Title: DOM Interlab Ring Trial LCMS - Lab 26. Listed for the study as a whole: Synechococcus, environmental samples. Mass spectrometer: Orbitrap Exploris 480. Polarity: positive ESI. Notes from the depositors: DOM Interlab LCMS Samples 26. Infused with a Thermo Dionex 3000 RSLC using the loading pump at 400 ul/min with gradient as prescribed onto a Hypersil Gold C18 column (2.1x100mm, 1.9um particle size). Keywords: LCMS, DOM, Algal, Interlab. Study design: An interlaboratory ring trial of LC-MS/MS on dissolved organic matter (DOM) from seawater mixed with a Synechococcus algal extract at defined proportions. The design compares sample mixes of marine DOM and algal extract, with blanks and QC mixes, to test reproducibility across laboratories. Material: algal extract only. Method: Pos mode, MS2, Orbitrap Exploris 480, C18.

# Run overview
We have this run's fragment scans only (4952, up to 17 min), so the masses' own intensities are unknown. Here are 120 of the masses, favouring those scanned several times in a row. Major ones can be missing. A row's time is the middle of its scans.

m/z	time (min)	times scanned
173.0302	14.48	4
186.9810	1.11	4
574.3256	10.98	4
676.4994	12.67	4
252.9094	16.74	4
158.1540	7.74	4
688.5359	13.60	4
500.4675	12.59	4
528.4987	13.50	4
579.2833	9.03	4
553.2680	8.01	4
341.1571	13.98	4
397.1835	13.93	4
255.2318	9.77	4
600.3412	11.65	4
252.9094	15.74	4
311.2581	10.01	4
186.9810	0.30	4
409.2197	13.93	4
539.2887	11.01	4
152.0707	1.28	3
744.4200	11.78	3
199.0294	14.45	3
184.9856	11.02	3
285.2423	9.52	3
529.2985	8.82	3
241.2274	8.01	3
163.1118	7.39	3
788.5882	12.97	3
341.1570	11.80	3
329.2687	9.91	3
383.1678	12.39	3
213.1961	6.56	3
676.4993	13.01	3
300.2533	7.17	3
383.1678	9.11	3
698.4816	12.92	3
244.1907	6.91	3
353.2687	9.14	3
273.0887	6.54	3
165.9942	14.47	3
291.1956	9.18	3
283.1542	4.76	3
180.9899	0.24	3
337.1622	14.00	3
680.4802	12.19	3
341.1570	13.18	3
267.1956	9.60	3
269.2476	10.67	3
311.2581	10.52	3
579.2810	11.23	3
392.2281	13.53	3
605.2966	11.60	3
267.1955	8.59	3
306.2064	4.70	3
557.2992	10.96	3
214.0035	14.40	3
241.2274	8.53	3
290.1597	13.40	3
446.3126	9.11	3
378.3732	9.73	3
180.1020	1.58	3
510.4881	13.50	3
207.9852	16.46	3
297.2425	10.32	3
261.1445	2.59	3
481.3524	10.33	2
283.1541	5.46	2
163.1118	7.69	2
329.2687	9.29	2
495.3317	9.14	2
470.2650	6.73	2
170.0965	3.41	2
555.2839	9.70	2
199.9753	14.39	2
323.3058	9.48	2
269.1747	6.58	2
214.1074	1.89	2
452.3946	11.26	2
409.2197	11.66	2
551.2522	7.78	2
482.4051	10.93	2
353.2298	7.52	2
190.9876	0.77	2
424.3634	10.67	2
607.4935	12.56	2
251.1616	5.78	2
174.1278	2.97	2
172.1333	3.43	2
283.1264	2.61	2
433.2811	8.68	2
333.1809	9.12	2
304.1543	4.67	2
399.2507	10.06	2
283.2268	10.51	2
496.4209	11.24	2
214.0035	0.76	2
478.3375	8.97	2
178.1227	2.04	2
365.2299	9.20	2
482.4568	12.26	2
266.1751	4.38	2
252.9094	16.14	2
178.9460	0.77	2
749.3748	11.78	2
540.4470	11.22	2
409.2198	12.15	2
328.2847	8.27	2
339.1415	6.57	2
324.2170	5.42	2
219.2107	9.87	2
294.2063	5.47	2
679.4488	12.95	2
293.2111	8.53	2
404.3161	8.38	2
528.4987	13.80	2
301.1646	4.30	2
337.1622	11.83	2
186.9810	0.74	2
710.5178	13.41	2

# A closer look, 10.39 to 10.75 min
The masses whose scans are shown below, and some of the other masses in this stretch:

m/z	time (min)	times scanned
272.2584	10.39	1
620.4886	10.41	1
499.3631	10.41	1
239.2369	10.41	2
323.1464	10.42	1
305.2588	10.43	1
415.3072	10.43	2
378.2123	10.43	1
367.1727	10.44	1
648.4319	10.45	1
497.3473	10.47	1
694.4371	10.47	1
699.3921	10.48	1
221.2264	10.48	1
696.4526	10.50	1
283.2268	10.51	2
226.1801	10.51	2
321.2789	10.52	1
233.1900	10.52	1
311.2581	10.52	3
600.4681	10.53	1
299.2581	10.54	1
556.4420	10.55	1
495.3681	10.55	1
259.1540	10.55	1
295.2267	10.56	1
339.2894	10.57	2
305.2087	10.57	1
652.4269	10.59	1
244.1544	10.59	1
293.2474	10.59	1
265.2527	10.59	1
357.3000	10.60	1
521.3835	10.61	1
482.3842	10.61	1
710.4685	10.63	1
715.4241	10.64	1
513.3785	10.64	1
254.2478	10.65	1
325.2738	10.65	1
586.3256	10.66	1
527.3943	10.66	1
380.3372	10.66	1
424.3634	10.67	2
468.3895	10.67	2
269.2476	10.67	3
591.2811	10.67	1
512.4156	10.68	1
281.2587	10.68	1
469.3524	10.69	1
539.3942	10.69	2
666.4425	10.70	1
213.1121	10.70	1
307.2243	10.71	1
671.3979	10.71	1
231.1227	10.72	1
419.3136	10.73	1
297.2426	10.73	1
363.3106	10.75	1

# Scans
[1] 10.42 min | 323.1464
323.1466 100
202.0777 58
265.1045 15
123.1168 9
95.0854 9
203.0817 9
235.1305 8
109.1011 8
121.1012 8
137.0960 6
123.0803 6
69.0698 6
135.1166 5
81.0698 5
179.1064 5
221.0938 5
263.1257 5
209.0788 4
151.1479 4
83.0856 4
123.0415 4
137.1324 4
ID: Ion formula probably C15H24NaO6+. The call may need more than this one scan. (p = 0.75)

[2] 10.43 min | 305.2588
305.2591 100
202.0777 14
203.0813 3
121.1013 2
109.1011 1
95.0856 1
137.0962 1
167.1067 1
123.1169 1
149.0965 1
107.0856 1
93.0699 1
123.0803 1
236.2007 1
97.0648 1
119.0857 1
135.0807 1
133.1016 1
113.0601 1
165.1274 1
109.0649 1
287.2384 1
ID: Low-mass fragments fit 137.0962 C9H13O+, 123.1169 C9H15+, 121.1013 C9H13+, 109.1011 C8H13+, 95.0856 C7H11+.

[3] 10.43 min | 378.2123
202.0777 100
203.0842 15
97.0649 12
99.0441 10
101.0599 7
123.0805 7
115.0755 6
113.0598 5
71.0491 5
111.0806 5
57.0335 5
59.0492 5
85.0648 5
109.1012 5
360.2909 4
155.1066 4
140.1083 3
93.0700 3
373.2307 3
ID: Ion formula probably C17H32NO8+. (p = 0.59).
Structure candidates for C17H28O8 [M+NH4]+, most likely first: C(OCC(COCC1CO1)(COCC1CO1)COCC1CO1)C1CO1: 0.19; something else: 0.81

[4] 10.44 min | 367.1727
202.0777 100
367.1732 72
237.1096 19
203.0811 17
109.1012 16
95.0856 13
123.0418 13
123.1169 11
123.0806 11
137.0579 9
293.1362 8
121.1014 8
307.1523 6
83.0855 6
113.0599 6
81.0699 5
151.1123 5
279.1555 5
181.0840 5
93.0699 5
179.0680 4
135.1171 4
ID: Likely formula C17H28O7 ([M+Na]+, ion C17H28NaO7+).

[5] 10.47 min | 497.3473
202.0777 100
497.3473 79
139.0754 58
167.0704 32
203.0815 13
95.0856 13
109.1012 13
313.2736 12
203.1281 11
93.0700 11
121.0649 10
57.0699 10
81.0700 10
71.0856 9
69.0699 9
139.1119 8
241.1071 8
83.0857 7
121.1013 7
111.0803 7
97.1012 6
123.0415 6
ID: Low-mass fragments fit 167.0704 C9H11O3+, 139.0754 C8H11O2+, 109.1012 C8H13+, 95.0856 C7H11+, 93.0700 C7H9+.

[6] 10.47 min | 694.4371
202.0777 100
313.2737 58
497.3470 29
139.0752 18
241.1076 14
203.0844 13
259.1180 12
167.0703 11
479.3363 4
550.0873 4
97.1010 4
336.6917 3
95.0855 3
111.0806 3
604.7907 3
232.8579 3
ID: Low-mass fragments fit 167.0703 C9H11O3+, 139.0752 C8H11O2+.

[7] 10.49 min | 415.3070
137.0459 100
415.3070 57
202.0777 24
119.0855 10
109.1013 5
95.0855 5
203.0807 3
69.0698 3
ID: Tentative formulas, best first: C24H39N4O2+ 0.47. Low-mass fragments fit 137.0459 C5H5N4O+, 119.0855 C9H11+, 109.1013 C8H13+.

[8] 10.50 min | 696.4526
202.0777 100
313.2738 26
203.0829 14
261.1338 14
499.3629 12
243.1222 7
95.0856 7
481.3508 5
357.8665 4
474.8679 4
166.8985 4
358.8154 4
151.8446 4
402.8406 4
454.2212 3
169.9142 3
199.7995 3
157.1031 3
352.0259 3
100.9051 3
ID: Tentative formulas, best first: C38H68NO6P2+ 0.20. Low-mass fragments fit 95.0856 C7H11+.

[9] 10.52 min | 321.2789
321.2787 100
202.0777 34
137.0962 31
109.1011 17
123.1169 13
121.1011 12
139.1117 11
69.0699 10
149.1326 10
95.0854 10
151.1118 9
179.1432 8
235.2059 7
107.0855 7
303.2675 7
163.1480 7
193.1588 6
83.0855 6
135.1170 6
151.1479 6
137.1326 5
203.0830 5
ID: Fragment formulas: 139.1117 C9H15O+, 137.0962 C9H13O+, 123.1169 C9H15+, 121.1011 C9H13+, 109.1011 C8H13+, 69.0699 C5H9+. The ion is C21H37O2+. (p = 0.98)

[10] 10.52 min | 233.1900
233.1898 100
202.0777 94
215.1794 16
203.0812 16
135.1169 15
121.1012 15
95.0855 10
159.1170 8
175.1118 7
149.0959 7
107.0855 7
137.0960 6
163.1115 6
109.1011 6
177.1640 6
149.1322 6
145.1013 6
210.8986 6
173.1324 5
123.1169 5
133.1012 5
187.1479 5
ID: Assigned product ions: 215.1794 C16H23+, 135.1169 C10H15+, 121.1012 C9H13+. The ion is C16H25O+.

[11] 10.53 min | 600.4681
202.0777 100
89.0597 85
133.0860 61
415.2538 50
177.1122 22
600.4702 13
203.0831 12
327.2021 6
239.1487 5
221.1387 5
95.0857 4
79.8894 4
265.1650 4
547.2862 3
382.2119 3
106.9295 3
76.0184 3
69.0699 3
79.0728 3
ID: Assigned ions: 415.2538 C18H39O10+, 327.2021 C14H31O8+, 239.1487 C10H23O6+, 177.1122 C8H17O4+, 133.0860 C6H13O3+, 89.0597 C4H9O2+. [M+NH4]+ of C30H62O10; a weak lead is Polidocanol, CCCCCCCCCCCCOCCOCCOCCOCCOCCOCCOCCOCCOCCO or something close to it. (p = 0.55) Likely class: Organooxygen compounds.

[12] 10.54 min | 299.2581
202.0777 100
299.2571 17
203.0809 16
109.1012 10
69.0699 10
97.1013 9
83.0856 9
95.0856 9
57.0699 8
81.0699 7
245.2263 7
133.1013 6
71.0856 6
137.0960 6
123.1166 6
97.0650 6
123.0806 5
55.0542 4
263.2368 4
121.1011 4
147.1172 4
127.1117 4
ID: Fragments: 109.1012 C8H13+, 97.1013 C7H13+, 83.0856 C6H11+, 69.0699 C5H9+. Likely formula C18H34O3 ([M+H]+, ion C18H35O3+). Much of the strong signal is not assigned to this ion.

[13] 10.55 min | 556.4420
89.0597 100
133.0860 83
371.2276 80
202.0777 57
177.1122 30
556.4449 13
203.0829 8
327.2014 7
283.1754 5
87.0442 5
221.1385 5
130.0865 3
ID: Likely Octaethylene glycol monododecyl ether, CCCCCCCCCCCCOCCOCCOCCOCCOCCOCCOCCOCCO or a close isomer (C28H58O9, [M+NH4]+). (p = 0.73)

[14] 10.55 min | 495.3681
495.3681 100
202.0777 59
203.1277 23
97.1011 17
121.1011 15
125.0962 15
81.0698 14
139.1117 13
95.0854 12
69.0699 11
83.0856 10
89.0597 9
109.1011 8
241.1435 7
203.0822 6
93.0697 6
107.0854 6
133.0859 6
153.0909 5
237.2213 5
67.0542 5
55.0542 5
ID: Low-mass fragments fit 139.1117 C9H15O+, 125.0962 C8H13O+, 121.1011 C9H13+, 97.1011 C7H13+, 81.0698 C6H9+.

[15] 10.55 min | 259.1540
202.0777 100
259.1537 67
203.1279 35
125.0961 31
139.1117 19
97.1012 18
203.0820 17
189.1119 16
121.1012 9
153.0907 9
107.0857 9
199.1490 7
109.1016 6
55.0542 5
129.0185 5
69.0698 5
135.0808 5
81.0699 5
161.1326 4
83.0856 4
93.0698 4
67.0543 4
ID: Likely formula C13H22O5 ([M+H]+, ion C13H23O5+). A better scan would help confirm this. (p = 0.86)

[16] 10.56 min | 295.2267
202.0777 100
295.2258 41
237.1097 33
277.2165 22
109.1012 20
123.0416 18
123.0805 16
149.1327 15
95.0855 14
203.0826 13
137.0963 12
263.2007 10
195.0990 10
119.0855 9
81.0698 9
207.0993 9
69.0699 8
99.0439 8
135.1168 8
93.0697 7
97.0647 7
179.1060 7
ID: Likely formula C18H30O3 ([M+H]+, ion C18H31O3+).

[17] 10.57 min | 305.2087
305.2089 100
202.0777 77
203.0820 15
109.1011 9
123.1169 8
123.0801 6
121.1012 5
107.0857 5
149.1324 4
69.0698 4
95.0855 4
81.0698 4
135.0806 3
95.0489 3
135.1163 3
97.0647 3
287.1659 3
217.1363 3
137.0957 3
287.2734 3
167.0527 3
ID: The ion is C17H30NaO3+. Another ion of the same compound would help confirm this.

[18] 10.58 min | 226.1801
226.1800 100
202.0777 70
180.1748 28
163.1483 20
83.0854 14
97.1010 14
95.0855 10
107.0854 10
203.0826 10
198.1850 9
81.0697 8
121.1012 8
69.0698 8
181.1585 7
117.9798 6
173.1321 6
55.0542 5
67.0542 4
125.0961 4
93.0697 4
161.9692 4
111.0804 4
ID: The ion is C13H24NO2+. (p = 0.99)

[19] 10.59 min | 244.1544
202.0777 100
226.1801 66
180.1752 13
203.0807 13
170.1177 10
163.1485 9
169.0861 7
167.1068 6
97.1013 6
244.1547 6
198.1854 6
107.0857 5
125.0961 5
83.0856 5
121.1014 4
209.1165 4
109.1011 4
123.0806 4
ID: The ion is C12H22NO4+. Another ion of the same compound would help confirm this. Much of the strong signal is not assigned to this ion.

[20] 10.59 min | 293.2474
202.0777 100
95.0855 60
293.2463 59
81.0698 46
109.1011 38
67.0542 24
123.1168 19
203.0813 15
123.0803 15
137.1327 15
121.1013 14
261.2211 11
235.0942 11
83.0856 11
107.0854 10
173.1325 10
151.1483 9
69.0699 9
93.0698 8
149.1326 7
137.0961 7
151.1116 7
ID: Likely formula C19H32O2 ([M+H]+, ion C19H33O2+). (p = 0.84) Likely class: Fatty Acyls.

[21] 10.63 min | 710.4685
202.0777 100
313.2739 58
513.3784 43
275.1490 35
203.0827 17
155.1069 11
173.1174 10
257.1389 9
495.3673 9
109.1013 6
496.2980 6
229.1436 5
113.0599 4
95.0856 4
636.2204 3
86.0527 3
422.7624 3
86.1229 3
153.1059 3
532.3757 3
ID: Low-mass fragments fit 173.1174 C9H17O3+, 155.1069 C9H15O2+, 109.1013 C8H13+.

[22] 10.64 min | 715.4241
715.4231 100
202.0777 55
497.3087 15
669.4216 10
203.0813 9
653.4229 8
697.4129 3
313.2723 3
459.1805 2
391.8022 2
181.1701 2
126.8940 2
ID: No confident match or formula.

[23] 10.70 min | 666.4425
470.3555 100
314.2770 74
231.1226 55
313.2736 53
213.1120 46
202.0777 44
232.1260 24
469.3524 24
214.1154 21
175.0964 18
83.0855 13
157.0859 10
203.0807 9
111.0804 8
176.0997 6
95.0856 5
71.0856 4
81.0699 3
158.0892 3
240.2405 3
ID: Low-mass fragments fit 157.0859 C8H13O3+, 111.0804 C7H11O+, 83.0855 C6H11+.

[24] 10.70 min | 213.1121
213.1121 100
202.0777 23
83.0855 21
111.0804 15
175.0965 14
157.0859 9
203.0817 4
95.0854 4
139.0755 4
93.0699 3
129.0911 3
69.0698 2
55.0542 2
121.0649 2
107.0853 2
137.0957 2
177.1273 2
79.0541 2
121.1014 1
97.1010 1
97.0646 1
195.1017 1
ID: The ion is C11H17O4+. (p = 0.99).
Structure candidates, most likely first: 8-oxo-8-prop-2-ynoxyoctanoic acid, C#CCOC(=O)CCCCCCC(=O)O as [M+H]+: 0.26; 8-(oxiran-2-ylmethoxy)-8-oxooctanoic acid, O=C(O)CCCCCCC(=O)OCC1CO1 as [M+H-H2O]+: 0.12; something else: 0.62

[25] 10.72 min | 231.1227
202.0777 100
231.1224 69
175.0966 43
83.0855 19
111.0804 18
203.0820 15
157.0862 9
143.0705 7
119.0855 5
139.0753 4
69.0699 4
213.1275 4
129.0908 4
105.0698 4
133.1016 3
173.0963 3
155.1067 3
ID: The ion is C11H19O5+. A better scan would help confirm this.

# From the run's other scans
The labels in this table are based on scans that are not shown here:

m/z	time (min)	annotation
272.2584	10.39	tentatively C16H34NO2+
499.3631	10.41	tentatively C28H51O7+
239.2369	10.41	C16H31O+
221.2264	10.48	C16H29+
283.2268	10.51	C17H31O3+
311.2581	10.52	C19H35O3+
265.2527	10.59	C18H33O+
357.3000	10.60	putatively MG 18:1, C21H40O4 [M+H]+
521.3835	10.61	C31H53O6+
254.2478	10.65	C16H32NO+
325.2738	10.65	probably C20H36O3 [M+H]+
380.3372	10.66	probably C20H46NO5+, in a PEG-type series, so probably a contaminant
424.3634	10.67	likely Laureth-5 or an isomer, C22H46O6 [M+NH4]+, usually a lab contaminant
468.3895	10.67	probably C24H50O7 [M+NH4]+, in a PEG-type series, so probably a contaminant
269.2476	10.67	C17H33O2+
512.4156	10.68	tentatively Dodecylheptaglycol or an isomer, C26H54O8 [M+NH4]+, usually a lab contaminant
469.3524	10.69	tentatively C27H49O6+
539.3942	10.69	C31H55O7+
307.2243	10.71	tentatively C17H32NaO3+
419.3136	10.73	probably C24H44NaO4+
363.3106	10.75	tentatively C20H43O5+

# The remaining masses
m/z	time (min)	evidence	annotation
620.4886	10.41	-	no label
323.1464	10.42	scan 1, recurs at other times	tentatively C15H24NaO6+ (perhaps background, or a peak's tail)
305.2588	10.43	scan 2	no label
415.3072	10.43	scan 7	no label
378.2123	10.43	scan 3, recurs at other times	tentatively C17H32NO8+ (perhaps background, or a peak's tail)
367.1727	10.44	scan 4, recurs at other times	probably C17H28O7 [M+Na]+ (perhaps background, or a peak's tail)
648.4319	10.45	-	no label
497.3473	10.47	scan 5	no label
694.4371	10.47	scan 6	no label
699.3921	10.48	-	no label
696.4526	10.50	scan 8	no label
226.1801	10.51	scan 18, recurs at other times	C13H24NO2+ (perhaps background, or a peak's tail)
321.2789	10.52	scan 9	C21H37O2+
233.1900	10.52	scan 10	probably C16H25O+
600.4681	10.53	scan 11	tentatively Polidocanol or an isomer, C30H62O10 [M+NH4]+, usually a lab contaminant
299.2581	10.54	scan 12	probably C18H34O3 [M+H]+ (the spectrum may be mixed)
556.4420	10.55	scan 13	likely Octaethylene glycol monododecyl ether or an isomer, C28H58O9 [M+NH4]+, usually a lab contaminant
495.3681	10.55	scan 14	no label
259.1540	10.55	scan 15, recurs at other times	probably C13H22O5 [M+H]+ (perhaps background, or a peak's tail)
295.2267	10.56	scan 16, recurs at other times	probably C18H30O3 [M+H]+ (perhaps background, or a peak's tail)
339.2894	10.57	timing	probably [M+H-H2O]+ of the molecule that gives 357.3000 (putatively MG 18:1)
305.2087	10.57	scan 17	probably C17H30NaO3+
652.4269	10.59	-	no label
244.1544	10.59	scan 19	probably C12H22NO4+ (the spectrum may be mixed)
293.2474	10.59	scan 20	probably C19H32O2 [M+H]+
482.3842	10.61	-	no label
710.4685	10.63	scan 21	no label
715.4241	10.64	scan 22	no label
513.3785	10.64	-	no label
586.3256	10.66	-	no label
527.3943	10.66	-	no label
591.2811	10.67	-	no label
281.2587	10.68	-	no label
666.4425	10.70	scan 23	no label
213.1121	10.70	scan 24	C11H17O4+
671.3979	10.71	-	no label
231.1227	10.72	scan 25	probably C11H19O5+
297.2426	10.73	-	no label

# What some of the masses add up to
- At 10.60 min, 2 masses probably come from one molecule, putatively MG 18:1 (C21H40O4): 357.3000 [M+H]+ and 339.2894 [M+H-H2O]+.